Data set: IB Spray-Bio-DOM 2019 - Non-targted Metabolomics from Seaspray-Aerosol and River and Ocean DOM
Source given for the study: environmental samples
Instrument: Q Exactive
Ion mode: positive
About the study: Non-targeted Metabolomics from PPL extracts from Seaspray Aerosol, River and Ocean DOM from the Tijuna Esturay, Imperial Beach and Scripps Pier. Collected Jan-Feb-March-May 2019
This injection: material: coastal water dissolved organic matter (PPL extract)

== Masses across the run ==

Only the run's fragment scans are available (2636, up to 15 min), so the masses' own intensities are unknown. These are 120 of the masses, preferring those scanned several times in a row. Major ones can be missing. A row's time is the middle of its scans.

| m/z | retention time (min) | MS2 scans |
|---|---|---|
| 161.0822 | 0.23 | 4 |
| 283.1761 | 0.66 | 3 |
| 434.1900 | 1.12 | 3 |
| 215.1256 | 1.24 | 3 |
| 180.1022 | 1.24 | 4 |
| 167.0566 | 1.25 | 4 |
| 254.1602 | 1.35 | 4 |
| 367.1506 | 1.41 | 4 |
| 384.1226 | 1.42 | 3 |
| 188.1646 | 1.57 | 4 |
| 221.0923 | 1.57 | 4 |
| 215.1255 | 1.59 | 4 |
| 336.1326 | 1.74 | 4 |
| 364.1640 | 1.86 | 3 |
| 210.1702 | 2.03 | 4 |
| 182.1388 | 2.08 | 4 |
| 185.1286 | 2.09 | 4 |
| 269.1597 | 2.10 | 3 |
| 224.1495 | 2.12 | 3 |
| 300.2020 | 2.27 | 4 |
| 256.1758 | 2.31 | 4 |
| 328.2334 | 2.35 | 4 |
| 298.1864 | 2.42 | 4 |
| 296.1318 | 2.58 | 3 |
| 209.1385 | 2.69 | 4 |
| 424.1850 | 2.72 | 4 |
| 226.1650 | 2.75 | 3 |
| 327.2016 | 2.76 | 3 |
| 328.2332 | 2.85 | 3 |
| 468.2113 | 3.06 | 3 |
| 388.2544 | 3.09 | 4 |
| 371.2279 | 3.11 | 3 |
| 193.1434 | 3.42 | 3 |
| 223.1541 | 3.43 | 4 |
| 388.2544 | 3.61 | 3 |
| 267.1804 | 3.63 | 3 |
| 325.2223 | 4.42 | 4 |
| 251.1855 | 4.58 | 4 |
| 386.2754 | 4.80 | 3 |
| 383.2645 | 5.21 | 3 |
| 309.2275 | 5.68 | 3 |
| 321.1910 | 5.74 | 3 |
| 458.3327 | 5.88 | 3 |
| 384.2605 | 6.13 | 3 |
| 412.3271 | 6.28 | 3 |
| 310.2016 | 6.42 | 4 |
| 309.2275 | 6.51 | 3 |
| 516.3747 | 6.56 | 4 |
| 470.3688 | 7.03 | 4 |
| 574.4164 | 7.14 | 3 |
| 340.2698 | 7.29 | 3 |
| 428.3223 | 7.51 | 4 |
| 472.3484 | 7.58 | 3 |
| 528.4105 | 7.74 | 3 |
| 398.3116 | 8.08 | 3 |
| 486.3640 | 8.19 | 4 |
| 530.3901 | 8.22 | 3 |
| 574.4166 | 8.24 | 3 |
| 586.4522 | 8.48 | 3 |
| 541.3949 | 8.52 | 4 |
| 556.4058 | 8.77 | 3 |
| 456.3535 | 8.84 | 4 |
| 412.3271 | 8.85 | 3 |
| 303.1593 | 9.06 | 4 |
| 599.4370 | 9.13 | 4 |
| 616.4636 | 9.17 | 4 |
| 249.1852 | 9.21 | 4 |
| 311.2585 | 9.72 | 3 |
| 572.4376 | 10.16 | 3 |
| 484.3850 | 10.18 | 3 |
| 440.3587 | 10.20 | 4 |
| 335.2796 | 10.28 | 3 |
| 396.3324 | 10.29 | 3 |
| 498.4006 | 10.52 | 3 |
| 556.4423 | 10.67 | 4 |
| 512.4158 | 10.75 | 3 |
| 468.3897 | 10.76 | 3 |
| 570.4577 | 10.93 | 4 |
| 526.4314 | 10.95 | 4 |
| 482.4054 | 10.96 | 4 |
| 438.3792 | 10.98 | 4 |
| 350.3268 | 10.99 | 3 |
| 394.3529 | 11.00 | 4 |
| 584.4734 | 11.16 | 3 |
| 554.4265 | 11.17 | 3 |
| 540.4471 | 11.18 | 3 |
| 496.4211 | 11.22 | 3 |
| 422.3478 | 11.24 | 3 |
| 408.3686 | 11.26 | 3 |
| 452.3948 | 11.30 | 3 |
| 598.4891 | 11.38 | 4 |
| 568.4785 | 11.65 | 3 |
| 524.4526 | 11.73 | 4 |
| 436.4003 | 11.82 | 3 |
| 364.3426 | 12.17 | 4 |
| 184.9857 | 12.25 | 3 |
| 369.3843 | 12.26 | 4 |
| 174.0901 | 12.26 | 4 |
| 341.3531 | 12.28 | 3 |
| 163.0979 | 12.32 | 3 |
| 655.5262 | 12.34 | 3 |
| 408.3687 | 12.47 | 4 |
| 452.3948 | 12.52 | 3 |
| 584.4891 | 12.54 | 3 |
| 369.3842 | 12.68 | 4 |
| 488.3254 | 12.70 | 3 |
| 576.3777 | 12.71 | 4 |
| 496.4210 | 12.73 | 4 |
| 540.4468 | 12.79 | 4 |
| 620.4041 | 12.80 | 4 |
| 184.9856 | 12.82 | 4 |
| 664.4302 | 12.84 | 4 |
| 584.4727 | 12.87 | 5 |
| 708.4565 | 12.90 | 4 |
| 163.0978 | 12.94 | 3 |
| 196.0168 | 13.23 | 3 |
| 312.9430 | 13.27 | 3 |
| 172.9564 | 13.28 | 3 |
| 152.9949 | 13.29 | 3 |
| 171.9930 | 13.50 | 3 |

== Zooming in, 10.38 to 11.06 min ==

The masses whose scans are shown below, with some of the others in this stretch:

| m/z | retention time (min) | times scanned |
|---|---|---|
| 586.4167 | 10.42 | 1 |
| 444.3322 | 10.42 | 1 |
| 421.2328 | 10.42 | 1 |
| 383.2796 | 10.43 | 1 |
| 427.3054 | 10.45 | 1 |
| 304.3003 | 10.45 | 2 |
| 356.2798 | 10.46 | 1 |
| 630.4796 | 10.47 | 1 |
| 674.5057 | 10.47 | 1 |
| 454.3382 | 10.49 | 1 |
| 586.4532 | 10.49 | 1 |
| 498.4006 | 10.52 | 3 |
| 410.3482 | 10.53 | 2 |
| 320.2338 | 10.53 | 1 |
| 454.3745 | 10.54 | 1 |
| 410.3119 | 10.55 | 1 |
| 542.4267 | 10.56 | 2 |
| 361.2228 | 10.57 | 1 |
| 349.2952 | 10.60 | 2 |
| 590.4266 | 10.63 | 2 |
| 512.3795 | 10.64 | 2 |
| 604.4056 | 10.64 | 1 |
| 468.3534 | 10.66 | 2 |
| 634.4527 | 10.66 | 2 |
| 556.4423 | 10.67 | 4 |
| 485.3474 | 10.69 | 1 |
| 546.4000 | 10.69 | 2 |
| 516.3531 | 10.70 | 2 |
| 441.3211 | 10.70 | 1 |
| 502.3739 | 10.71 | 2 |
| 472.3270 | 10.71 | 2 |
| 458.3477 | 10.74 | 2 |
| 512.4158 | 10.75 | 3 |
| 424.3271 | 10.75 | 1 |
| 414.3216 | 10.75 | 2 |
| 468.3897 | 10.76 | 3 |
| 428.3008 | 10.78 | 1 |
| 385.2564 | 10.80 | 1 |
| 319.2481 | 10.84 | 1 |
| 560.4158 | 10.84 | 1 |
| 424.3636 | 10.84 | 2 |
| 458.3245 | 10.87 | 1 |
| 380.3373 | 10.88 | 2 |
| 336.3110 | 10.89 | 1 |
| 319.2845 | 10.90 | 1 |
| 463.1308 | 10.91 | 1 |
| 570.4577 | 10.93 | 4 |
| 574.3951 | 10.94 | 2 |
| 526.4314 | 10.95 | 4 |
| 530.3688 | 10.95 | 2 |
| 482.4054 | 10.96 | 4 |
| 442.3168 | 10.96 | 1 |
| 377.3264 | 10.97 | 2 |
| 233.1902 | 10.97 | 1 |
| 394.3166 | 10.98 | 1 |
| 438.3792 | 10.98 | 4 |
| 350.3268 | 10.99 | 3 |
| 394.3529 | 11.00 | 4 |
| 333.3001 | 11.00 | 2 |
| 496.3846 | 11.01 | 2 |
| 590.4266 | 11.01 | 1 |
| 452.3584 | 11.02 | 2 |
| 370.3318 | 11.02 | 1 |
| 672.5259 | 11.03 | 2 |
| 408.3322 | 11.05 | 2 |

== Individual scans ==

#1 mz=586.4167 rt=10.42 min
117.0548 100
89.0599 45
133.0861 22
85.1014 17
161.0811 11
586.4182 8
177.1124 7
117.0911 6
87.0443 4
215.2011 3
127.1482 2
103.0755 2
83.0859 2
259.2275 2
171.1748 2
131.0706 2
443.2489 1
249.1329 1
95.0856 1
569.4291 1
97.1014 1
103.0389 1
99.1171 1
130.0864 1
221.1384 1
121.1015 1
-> C28H60NO11+; most likely C28H56O11 as [M+NH4]+. No structure assigned.
Peak assignments: 586.4182 precursor; 177.1124 C8H17O4+; 161.0811 C7H13O4+; 117.0911 C6H13O2+; 117.0548 C5H9O3+; 89.0599 C4H9O2+; 87.0443 C4H7O2+; 85.1014 C6H13+
Possible structures for C28H56O11 [M+NH4]+ (probability): CCCCCCCCCOCCOCCOCCOCCOCCOCCOCCOCCOCC(=O)OC (in silico) (0.22); not listed (0.78)

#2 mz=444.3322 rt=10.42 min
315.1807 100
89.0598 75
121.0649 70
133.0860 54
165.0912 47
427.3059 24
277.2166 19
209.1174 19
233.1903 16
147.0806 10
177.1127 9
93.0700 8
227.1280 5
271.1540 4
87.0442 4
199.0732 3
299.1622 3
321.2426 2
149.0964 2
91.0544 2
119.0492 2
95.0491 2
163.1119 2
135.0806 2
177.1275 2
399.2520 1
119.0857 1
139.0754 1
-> [M+NH4]+ of C24H42O6, probably CC(C)(C)CC(C)(C)c1ccc(OCCOCCOCCOCCOCCO)cc1.
Peak assignments: 427.3059 C24H43O6+; 315.1807 C16H27O6+ (piece *c1ccc(OCCOCCOCCOCCOCCO)cc1); 271.1540 C14H23O5+; 233.1903 C16H25O+ (piece *CCOc1ccc(C(C)(C)CC(C)(C)C)cc1); 227.1280 C12H19O4+; 209.1174 C12H17O3+; 165.0912 C10H13O2+; 147.0806 C10H11O+; 121.0649 C8H9O+; 93.0700 C7H9+
Possible structures for C24H42O6 [M+NH4]+ (probability): CC(C)(C)CC(C)(C)c1ccc(OCCOCCOCCOCCOCCO)cc1 (0.77); not listed (0.23)

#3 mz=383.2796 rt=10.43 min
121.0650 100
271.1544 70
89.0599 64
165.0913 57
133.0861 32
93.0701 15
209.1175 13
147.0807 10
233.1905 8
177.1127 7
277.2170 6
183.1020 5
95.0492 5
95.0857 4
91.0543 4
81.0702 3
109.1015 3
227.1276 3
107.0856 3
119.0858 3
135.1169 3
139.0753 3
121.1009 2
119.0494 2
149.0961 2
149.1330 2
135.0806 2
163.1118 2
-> The ion is C22H39O5+. Class: Benzene and substituted derivatives.
Peak assignments: 277.2170 C18H29O2+; 271.1544 C14H23O5+; 233.1905 C16H25O+; 209.1175 C12H17O3+; 183.1020 C10H15O3+; 165.0913 C10H13O2+; 147.0807 C10H11O+; 121.0650 C8H9O+; 95.0857 C7H11+; 95.0492 C6H7O+; 93.0701 C7H9+

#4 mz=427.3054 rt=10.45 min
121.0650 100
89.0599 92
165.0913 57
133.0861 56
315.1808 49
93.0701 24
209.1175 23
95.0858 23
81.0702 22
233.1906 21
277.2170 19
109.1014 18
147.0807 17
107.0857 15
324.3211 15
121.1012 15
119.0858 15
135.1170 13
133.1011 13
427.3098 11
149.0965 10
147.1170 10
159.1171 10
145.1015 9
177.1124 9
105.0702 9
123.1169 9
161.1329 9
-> Elutes with scan 2, and together they fit one molecule, C24H42O6, as [M+NH4]+ there and [M+H]+ here. [M+H]+ of C24H42O6; best candidate, uncertain: CC(C)(C)CC(C)(C)c1ccc(OCCOCCOCCOCCOCCO)cc1. Class: Benzene and substituted derivatives.
Peak assignments: 427.3098 precursor; 315.1808 C16H27O6+; 277.2170 C18H29O2+; 233.1906 C16H25O+; 209.1175 C12H17O3+; 165.0913 C10H13O2+; 161.1329 C12H17+; 159.1171 C12H15+; 149.0965 C10H13O+; 147.1170 C11H15+; 147.0807 C10H11O+; 145.1015 C11H13+; 135.1170 C10H15+; 123.1169 C9H15+; 121.1012 C9H13+; 121.0650 C8H9O+; 119.0858 C9H11+; 109.1014 C8H13+; 107.0857 C8H11+; 105.0702 C8H9+; 95.0858 C7H11+; 93.0701 C7H9+; 81.0702 C6H9+
Possible structures for C24H42O6 [M+H]+ (probability): CC(C)(C)CC(C)(C)c1ccc(OCCOCCOCCOCCOCCO)cc1 (0.68); not listed (0.32)

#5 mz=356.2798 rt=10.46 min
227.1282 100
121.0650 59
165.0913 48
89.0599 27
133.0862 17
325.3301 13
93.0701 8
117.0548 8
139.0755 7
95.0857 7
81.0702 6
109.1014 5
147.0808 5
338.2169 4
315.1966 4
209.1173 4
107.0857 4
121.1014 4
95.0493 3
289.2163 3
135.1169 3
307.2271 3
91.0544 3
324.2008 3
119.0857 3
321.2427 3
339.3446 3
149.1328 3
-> C20H38NO4+; most likely C20H34O4 as [M+NH4]+. No structure assigned. Class: Benzene and substituted derivatives.
Peak assignments: 227.1282 C12H19O4+; 165.0913 C10H13O2+; 147.0808 C10H11O+; 139.0755 C8H11O2+; 121.0650 C8H9O+; 117.0548 C5H9O3+; 109.1014 C8H13+; 95.0857 C7H11+; 93.0701 C7H9+; 81.0702 C6H9+
Possible structures for C20H34O4 [M+NH4]+ (probability): CC(C)(C)CC(C)(C)c1ccc(OCCOCCOCCO)cc1 (0.49); not listed (0.51)

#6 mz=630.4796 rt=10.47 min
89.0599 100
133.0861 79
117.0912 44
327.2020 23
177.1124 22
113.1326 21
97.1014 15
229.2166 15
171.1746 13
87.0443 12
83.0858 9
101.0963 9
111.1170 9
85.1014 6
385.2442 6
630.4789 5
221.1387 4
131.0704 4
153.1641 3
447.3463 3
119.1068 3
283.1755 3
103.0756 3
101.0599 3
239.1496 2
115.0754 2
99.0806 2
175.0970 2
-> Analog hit: Polidocanol | CCCCCCCCCCCCOCCOCCOCCOCCOCCOCCOCCOCCOCCO | [M+NH4]+ | delta +30.0106 | +CH2O. Ion C31H68NO11+, neutral C31H64O11. The formula is firmer than the structure.
Peak assignments: 630.4789 precursor; 327.2020 C14H31O8+; 283.1755 C12H27O7+; 239.1496 C10H23O6+; 221.1387 C10H21O5+; 177.1124 C8H17O4+; 175.0970 C8H15O4+; 131.0704 C6H11O3+; 117.0912 C6H13O2+; 113.1326 C8H17+; 111.1170 C8H15+; 103.0756 C5H11O2+; 101.0963 C6H13O+; 99.0806 C6H11O+; 97.1014 C7H13+; 89.0599 C4H9O2+; 87.0443 C4H7O2+; 85.1014 C6H13+; 83.0858 C6H11+

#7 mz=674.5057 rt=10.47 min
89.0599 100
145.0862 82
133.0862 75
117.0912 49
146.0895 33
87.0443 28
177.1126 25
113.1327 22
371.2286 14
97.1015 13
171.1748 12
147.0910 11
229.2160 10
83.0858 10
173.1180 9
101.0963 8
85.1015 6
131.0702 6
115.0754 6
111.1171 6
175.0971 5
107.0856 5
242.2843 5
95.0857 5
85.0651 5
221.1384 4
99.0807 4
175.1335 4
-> C33H72NO12+; most likely C33H68O12 as [M+NH4]+. No structure assigned. Class: Organooxygen compounds.
Peak assignments: 371.2286 C16H35O9+; 242.2843 C16H36N+; 229.2160 C14H29O2+; 221.1384 C10H21O5+; 177.1126 C8H17O4+; 175.0971 C8H15O4+; 173.1180 C9H17O3+; 171.1748 C11H23O+; 145.0862 C7H13O3+; 131.0702 C6H11O3+; 117.0912 C6H13O2+; 115.0754 C6H11O2+; 113.1327 C8H17+; 111.1171 C8H15+; 107.0856 C8H11+; 101.0963 C6H13O+; 97.1015 C7H13+; 95.0857 C7H11+; 89.0599 C4H9O2+; 87.0443 C4H7O2+; 85.1015 C6H13+; 85.0651 C5H9O+; 83.0858 C6H11+
Possible structures for C33H68O12 [M+NH4]+ (probability): CCCCCCCCOCC(C)OCC(C)OCC(C)OCCOCCOCCOCCOCCOCCOCCOCCO (in silico) (0.15); not listed (0.85)

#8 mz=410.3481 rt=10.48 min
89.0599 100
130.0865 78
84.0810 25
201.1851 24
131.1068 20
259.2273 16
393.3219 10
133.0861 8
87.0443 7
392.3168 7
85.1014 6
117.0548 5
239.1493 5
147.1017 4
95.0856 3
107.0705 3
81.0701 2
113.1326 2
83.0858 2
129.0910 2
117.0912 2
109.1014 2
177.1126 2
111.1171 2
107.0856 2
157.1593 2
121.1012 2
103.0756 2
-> The ion is C21H48NO6+. Class: Organooxygen compounds.
Peak assignments: 393.3219 C21H45O6+; 239.1493 C10H23O6+; 201.1851 C12H25O2+; 131.1068 C7H15O2+; 117.0548 C5H9O3+; 87.0443 C4H7O2+; 85.1014 C6H13+

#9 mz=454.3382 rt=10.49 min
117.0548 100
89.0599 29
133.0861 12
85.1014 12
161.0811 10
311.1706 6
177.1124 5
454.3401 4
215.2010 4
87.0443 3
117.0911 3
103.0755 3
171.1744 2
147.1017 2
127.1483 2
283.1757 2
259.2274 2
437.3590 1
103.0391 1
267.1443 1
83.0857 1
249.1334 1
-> C22H48NO8+; most likely C22H44O8 as [M+NH4]+. No structure assigned. Class: Carboxylic acids and derivatives.
Peak assignments: 454.3401 precursor; 311.1706 C13H27O8+; 177.1124 C8H17O4+; 161.0811 C7H13O4+; 117.0548 C5H9O3+; 89.0599 C4H9O2+; 85.1014 C6H13+
Possible structures for C22H44O8 [M+NH4]+ (probability): CCCCCCCCCOCCOCCOCCOCCOCCOCC(=O)OC (in silico) (0.22); not listed (0.78)

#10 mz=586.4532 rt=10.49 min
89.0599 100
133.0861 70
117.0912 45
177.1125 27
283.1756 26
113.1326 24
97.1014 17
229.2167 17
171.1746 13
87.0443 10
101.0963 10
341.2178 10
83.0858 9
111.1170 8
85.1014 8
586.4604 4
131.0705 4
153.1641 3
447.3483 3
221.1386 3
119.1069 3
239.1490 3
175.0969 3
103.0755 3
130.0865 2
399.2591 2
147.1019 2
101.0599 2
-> C29H64NO10+; most likely C29H60O10 as [M+NH4]+. No structure assigned. Class: Organooxygen compounds.
Peak assignments: 341.2178 C15H33O8+; 283.1756 C12H27O7+; 229.2167 C14H29O2+; 177.1125 C8H17O4+; 171.1746 C11H23O+; 117.0912 C6H13O2+; 113.1326 C8H17+; 111.1170 C8H15+; 101.0963 C6H13O+; 97.1014 C7H13+; 89.0599 C4H9O2+; 87.0443 C4H7O2+; 85.1014 C6H13+; 83.0858 C6H11+
Possible structures for C29H60O10 [M+NH4]+ (probability): CCCCCCCCOCC(C)OCC(C)OCC(C)OCCOCCOCCOCCOCCOCCO (in silico) (0.21); not listed (0.79)

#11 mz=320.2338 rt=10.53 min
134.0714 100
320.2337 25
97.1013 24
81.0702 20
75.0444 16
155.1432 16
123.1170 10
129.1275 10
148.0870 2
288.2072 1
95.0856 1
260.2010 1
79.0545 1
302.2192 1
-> C18H30N3O2+; most likely C18H29N3O2 as [M+H]+. No structure assigned.
Peak assignments: 320.2337 precursor; 155.1432 C10H19O+; 134.0714 C7H8N3+; 129.1275 C8H17O+; 123.1170 C9H15+; 97.1013 C7H13+; 81.0702 C6H9+; 75.0444 C3H7O2+

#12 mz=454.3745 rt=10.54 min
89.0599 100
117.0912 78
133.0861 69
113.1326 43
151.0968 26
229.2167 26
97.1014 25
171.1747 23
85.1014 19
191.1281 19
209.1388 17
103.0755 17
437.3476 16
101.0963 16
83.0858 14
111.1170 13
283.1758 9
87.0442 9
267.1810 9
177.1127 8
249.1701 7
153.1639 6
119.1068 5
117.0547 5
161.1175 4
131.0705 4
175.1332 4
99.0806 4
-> C23H52NO7+; most likely C23H48O7 as [M+NH4]+. No structure assigned. Class: Organooxygen compounds.
Peak assignments: 437.3476 C23H49O7+; 283.1758 C12H27O7+; 267.1810 C12H27O6+; 249.1701 C12H25O5+; 229.2167 C14H29O2+; 209.1388 C9H21O5+; 191.1281 C9H19O4+; 177.1127 C8H17O4+; 171.1747 C11H23O+; 153.1639 C11H21+; 151.0968 C6H15O4+; 119.1068 C6H15O2+; 117.0912 C6H13O2+; 117.0547 C5H9O3+; 113.1326 C8H17+; 111.1170 C8H15+; 103.0755 C5H11O2+; 101.0963 C6H13O+; 97.1014 C7H13+; 89.0599 C4H9O2+; 87.0442 C4H7O2+; 85.1014 C6H13+; 83.0858 C6H11+
Possible structures for C23H48O7 [M+NH4]+ (probability): CCCCCCCCOCC(C)OCC(C)OCC(C)OCCOCCOCCO (in silico) (0.19); not listed (0.81)

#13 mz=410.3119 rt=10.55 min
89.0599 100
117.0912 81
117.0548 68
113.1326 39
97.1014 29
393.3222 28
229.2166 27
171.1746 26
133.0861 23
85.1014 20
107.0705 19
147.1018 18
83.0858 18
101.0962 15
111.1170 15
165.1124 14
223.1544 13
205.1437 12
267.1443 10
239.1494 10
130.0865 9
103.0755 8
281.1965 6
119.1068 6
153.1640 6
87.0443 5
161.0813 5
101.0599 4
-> C20H44NO7+; most likely C20H40O7 as [M+NH4]+. No structure assigned.
Peak assignments: 281.1965 C13H29O6+; 267.1443 C11H23O7+; 239.1494 C10H23O6+; 229.2166 C14H29O2+; 223.1544 C10H23O5+; 205.1437 C10H21O4+; 171.1746 C11H23O+; 165.1124 C7H17O4+; 161.0813 C7H13O4+; 153.1640 C11H21+; 147.1018 C7H15O3+; 119.1068 C6H15O2+; 117.0912 C6H13O2+; 117.0548 C5H9O3+; 113.1326 C8H17+; 111.1170 C8H15+; 107.0705 C4H11O3+; 103.0755 C5H11O2+; 101.0962 C6H13O+; 101.0599 C5H9O2+; 97.1014 C7H13+; 89.0599 C4H9O2+; 87.0443 C4H7O2+; 85.1014 C6H13+; 83.0858 C6H11+
Possible structures for C20H40O7 [M+NH4]+ (probability): CCCCCCCCCOCCOCCOCCOCCOCC(=O)OC (in silico) (0.21); not listed (0.79)

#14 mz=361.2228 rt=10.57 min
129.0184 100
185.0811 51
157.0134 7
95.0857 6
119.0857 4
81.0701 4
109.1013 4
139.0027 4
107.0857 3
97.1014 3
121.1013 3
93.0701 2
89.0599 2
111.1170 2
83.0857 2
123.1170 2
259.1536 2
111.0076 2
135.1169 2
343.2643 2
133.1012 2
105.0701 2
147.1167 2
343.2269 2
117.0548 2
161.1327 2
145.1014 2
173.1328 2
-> Tributyl citrate, CCCCOC(=O)CC(O)(CC(=O)OCCCC)C(=O)OCCCC or a close isomer (C18H32O7, [M+H]+). Class: Carboxylic acids and derivatives.
Peak assignments: 185.0811 C9H13O4+; 157.0134 C6H5O5+; 129.0184 C5H5O4+; 119.0857 C9H11+; 109.1013 C8H13+; 95.0857 C7H11+; 81.0701 C6H9+
Possible structures for C18H32O7 [M+H]+ (probability): Tributyl citrate, CCCCOC(=O)CC(O)(CC(=O)OCCCC)C(=O)OCCCC (0.29); tris(2-methylpropyl) 2-hydroxypropane-1,2,3-tricarboxylate, CC(C)COC(=O)CC(O)(CC(=O)OCC(C)C)C(=O)OCC(C)C (0.04); not listed (0.67)

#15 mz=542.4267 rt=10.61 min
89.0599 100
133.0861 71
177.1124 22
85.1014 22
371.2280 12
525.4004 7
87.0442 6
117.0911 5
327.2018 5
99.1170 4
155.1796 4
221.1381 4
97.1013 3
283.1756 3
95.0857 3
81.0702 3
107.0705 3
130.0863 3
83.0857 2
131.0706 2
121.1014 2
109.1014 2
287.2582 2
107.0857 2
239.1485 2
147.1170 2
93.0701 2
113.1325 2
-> Tentatively CCCCCCCCCCCOCCOCCOCCOCCOCCOCCOCCOCCO or a related isomer (C27H56O9, [M+NH4]+). Class: Organooxygen compounds.
Peak assignments: 525.4004 C27H57O9+; 371.2280 C16H35O9+; 327.2018 C14H31O8+; 177.1124 C8H17O4+; 155.1796 C11H23+; 117.0911 C6H13O2+; 99.1170 C7H15+; 89.0599 C4H9O2+; 87.0442 C4H7O2+; 85.1014 C6H13+

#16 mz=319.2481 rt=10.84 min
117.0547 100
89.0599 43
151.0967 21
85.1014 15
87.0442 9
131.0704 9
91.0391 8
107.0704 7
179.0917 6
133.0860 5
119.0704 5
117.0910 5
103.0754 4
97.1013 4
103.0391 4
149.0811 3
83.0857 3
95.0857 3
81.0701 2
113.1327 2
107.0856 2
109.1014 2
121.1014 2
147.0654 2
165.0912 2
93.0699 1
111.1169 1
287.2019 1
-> Ion formula probably C17H35O5+.
Peak assignments: 179.0917 C7H15O5+; 151.0967 C6H15O4+; 131.0704 C6H11O3+; 119.0704 C5H11O3+; 117.0910 C6H13O2+; 117.0547 C5H9O3+; 107.0704 C4H11O3+; 103.0754 C5H11O2+; 91.0391 C3H7O3+; 87.0442 C4H7O2+; 85.1014 C6H13+

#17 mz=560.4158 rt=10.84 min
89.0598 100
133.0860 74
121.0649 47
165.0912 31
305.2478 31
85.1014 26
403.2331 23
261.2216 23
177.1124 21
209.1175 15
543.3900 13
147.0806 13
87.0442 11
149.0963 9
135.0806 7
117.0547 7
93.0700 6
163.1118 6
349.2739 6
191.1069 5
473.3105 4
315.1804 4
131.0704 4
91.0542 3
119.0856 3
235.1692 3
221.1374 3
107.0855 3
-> C30H58NO8+; most likely C30H54O8 as [M+NH4]+. No structure assigned.
Peak assignments: 543.3900 C30H55O8+; 473.3105 C25H45O8+; 403.2331 C20H35O8+; 315.1804 C16H27O6+; 305.2478 C20H33O2+; 261.2216 C18H29O+; 209.1175 C12H17O3+; 191.1069 C12H15O2+; 165.0912 C10H13O2+; 163.1118 C11H15O+; 149.0963 C10H13O+; 147.0806 C10H11O+; 135.0806 C9H11O+; 131.0704 C6H11O3+; 121.0649 C8H9O+; 117.0547 C5H9O3+; 93.0700 C7H9+; 87.0442 C4H7O2+; 85.1014 C6H13+

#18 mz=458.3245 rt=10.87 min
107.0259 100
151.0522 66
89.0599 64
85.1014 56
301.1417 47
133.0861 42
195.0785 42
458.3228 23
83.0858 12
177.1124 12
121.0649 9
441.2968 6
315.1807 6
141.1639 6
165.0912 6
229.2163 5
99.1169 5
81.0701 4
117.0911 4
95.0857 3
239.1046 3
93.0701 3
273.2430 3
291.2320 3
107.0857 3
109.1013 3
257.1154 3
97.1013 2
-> Small ions: 141.1639 C10H21+, 121.0649 C8H9O+, 89.0599 C4H9O2+, 85.1014 C6H13+, 83.0858 C6H11+. Ranked ion formulas (unconfirmed): C21H49NO7P+ 0.10. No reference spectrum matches.

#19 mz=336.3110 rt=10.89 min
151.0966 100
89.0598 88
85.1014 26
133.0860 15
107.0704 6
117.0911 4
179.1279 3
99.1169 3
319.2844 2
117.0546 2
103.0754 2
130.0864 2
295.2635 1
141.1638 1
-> [M+NH4]+ of C18H38O4; probably Triethylene Glycol Monododecyl Ether, CCCCCCCCCCCCOCCOCCOCCO or a near isomer. Class: Organooxygen compounds.
Peak assignments: 151.0966 C6H15O4+; 117.0911 C6H13O2+; 107.0704 C4H11O3+; 85.1014 C6H13+

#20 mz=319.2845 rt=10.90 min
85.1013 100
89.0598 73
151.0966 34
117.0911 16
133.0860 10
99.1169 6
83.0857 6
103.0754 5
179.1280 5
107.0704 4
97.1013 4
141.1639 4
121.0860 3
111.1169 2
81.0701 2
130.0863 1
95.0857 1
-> Elutes with scan 19, and the two masses fit one molecule, C18H38O4, as [M+NH4]+ there and [M+H]+ here. The ion is then C18H39O4+.
Peak assignments: 179.1280 C8H19O4+; 151.0966 C6H15O4+; 141.1639 C10H21+; 117.0911 C6H13O2+; 107.0704 C4H11O3+; 103.0754 C5H11O2+; 99.1169 C7H15+; 97.1013 C7H13+; 85.1013 C6H13+; 83.0857 C6H11+
Possible structures for C18H38O4 [M+H]+ (probability): Triethylene Glycol Monododecyl Ether, CCCCCCCCCCCCOCCOCCOCCO (0.18); 2-[2-[2-(3-methylundecoxy)ethoxy]ethoxy]ethanol, CCCCCCCCC(C)CCOCCOCCOCCO (0.04); not listed (0.78)

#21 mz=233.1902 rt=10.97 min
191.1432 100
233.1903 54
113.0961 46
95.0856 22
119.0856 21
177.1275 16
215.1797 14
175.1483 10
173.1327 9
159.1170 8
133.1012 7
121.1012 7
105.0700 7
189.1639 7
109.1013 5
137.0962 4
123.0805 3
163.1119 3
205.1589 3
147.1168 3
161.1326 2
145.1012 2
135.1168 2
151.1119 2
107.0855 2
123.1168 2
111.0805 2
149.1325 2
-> The ion is C16H25O+.
Peak assignments: 233.1903 precursor; 215.1797 C16H23+; 191.1432 C13H19O+; 189.1639 C14H21+; 177.1275 C12H17O+; 175.1483 C13H19+; 173.1327 C13H17+; 159.1170 C12H15+; 121.1012 C9H13+; 119.0856 C9H11+; 113.0961 C7H13O+; 109.1013 C8H13+; 105.0700 C8H9+; 95.0856 C7H11+

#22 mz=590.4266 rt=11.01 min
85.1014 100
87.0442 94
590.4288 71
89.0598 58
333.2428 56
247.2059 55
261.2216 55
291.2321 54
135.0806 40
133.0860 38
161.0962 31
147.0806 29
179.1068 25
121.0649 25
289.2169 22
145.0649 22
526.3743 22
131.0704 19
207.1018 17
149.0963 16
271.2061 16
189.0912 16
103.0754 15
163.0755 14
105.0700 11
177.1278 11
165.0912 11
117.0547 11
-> The ion is C31H60NO9+. Class: Phenol ethers.
Peak assignments: 590.4288 precursor; 526.3743 C29H52NO7+; 291.2321 C19H31O2+; 289.2169 C19H29O2+; 271.2061 C19H27O+; 261.2216 C18H29O+; 247.2059 C17H27O+; 207.1018 C12H15O3+; 189.0912 C12H13O2+; 179.1068 C11H15O2+; 177.1278 C12H17O+; 165.0912 C10H13O2+; 163.0755 C10H11O2+; 161.0962 C11H13O+; 149.0963 C10H13O+; 147.0806 C10H11O+; 145.0649 C10H9O+; 135.0806 C9H11O+; 131.0704 C6H11O3+; 121.0649 C8H9O+; 117.0547 C5H9O3+; 105.0700 C8H9+; 103.0754 C5H11O2+; 87.0442 C4H7O2+; 85.1014 C6H13+

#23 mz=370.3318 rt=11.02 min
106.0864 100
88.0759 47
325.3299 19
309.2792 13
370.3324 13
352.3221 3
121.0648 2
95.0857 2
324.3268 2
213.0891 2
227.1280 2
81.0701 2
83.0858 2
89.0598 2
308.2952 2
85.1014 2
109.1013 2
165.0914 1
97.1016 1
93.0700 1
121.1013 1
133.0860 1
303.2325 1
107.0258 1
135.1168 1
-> Lipid FA 18:1 amide of diethanolamine (C22H43NO3, [M+H]+); chains and positions are not fixed.
Peak assignments: 370.3324 precursor; 309.2792 C20H37O2+; 106.0864 C4H12NO2+; 88.0759 C4H10NO+

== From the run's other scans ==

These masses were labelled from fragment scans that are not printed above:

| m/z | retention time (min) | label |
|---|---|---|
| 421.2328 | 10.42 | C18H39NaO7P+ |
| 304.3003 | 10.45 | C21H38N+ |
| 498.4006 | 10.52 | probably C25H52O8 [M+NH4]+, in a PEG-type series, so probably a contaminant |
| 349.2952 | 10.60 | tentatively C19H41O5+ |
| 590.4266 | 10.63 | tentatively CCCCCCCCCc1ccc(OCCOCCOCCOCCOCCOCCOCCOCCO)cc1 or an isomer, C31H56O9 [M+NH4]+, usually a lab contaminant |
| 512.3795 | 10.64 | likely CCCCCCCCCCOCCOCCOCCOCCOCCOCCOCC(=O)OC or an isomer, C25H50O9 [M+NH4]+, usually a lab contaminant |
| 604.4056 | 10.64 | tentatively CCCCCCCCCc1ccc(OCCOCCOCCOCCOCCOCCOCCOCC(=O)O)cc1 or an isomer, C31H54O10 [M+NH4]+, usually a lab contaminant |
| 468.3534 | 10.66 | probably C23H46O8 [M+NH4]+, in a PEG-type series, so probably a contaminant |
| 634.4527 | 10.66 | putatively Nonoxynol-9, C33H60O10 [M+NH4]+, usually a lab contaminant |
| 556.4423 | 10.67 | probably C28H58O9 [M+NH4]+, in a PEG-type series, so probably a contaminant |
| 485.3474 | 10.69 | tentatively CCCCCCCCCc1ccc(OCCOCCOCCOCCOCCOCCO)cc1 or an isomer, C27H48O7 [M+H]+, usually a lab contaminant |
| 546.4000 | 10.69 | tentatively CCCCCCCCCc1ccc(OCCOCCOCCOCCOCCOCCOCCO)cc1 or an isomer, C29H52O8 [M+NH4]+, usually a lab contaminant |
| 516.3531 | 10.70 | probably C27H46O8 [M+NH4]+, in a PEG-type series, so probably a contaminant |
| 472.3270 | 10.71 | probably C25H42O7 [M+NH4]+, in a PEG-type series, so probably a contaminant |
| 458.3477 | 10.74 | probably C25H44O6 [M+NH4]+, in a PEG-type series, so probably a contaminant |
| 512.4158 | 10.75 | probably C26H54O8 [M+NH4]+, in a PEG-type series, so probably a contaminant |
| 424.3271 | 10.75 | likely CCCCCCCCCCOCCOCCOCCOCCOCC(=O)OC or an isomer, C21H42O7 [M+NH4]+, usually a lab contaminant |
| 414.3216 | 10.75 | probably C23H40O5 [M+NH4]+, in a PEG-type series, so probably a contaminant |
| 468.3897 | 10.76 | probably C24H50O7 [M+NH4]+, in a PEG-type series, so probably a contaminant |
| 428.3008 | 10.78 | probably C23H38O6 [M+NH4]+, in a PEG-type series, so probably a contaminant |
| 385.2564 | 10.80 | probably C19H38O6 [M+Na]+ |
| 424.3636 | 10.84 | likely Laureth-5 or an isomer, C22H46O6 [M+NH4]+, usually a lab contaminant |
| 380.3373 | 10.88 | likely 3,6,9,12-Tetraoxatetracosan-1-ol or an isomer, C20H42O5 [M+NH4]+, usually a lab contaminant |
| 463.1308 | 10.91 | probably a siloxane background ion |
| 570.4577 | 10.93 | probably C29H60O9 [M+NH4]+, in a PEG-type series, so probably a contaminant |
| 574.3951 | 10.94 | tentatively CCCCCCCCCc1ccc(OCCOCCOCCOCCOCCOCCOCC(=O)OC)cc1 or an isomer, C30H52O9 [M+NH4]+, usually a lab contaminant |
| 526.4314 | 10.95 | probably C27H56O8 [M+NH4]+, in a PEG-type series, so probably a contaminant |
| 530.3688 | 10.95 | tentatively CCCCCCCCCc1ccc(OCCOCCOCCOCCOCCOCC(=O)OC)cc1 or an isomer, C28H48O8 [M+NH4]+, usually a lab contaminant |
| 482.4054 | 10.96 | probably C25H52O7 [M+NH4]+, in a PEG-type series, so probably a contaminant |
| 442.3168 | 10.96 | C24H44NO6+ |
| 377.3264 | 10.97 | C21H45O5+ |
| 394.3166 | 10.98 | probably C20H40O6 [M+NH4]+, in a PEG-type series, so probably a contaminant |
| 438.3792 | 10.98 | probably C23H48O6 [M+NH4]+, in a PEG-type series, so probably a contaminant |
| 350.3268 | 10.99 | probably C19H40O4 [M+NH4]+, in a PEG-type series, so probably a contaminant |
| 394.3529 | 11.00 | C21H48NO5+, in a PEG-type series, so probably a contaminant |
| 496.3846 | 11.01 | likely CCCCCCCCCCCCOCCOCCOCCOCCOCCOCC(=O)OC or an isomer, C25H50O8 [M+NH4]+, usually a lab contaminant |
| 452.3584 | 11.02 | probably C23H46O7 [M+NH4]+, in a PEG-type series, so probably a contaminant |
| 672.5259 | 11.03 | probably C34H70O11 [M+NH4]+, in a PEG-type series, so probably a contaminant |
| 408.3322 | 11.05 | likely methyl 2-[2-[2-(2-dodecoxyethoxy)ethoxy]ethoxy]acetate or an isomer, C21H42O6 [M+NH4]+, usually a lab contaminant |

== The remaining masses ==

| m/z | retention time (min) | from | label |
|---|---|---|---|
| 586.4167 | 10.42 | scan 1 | probably C28H56O11 [M+NH4]+, in a PEG-type series, so probably a contaminant |
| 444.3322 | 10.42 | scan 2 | likely CC(C)(C)CC(C)(C)c1ccc(OCCOCCOCCOCCOCCO)cc1, C24H42O6 [M+NH4]+, usually a lab contaminant |
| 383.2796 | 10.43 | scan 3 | C22H39O5+ |
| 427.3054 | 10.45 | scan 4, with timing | probably [M+H]+ of the molecule that gives 444.3322 (likely CC(C)(C)CC(C)(C)c1ccc(OCCOCCOCCOCCOCCO)cc1), usually a lab contaminant |
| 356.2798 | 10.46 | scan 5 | probably C20H34O4 [M+NH4]+, in a PEG-type series, so probably a contaminant |
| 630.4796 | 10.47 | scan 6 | probably C31H64O11 [M+NH4]+, in a PEG-type series, so probably a contaminant |
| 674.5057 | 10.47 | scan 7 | probably C33H68O12 [M+NH4]+, in a PEG-type series, so probably a contaminant |
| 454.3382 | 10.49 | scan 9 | probably C22H44O8 [M+NH4]+, in a PEG-type series, so probably a contaminant |
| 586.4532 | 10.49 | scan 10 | probably C29H60O10 [M+NH4]+, in a PEG-type series, so probably a contaminant |
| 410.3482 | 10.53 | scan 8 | C21H48NO6+, in a PEG-type series, so probably a contaminant |
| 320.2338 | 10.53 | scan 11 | probably C18H29N3O2 [M+H]+ |
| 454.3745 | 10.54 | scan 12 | probably C23H48O7 [M+NH4]+, in a PEG-type series, so probably a contaminant |
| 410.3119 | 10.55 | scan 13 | probably C20H40O7 [M+NH4]+, in a PEG-type series, so probably a contaminant |
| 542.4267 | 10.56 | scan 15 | tentatively CCCCCCCCCCCOCCOCCOCCOCCOCCOCCOCCOCCO or an isomer, C27H56O9 [M+NH4]+, usually a lab contaminant |
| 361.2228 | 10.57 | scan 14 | Tributyl citrate or an isomer, C18H32O7 [M+H]+, usually a lab contaminant |
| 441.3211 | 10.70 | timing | probably [M+H]+ of the molecule that gives 458.3477 (C25H44O6), in a PEG-type series, so probably a contaminant |
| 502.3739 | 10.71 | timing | probably [M+NH4]+ of the molecule that gives 485.3474 (tentatively CCCCCCCCCc1ccc(OCCOCCOCCOCCOCCOCCO)cc1 or an isomer), usually a lab contaminant |
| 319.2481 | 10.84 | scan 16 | tentatively C17H35O5+ |
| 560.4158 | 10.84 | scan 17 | probably C30H54O8 [M+NH4]+ |
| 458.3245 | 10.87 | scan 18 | unassigned |
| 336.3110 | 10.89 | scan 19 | likely Triethylene Glycol Monododecyl Ether or an isomer, C18H38O4 [M+NH4]+, usually a lab contaminant |
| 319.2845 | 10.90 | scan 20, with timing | probably [M+H]+ of the molecule that gives 336.3110 (likely Triethylene Glycol Monododecyl Ether or an isomer), usually a lab contaminant |
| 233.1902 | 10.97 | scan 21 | C16H25O+ |
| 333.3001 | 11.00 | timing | probably [M+H]+ of the molecule that gives 350.3268 (C19H40O4), in a PEG-type series, so probably a contaminant |
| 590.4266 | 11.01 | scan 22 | C31H60NO9+, in a PEG-type series, so probably a contaminant |
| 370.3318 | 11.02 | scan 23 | FA 18:1 amide of diethanolamine, C22H43NO3 [M+H]+, usually a lab contaminant |

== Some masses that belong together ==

- At 10.42 min, 2 masses probably come from one molecule, likely CC(C)(C)CC(C)(C)c1ccc(OCCOCCOCCOCCOCCO)cc1 (C24H42O6), usually a lab contaminant: 444.3322 [M+NH4]+ and 427.3054 [M+H]+.
- At 10.69 min, 2 masses probably come from one molecule, tentatively CCCCCCCCCc1ccc(OCCOCCOCCOCCOCCOCCO)cc1 or an isomer (C27H48O7), usually a lab contaminant: 485.3474 [M+H]+ and 502.3739 [M+NH4]+.
- At 10.74 min, 2 masses probably come from one molecule, C25H44O6, in a PEG-type series, so probably a contaminant: 458.3477 [M+NH4]+ and 441.3211 [M+H]+.
- At 10.89 min, 2 masses probably come from one molecule, likely Triethylene Glycol Monododecyl Ether or an isomer (C18H38O4), usually a lab contaminant: 336.3110 [M+NH4]+ and 319.2845 [M+H]+.
- At 10.99 min, 2 masses probably come from one molecule, C19H40O4, in a PEG-type series, so probably a contaminant: 350.3268 [M+NH4]+ and 333.3001 [M+H]+.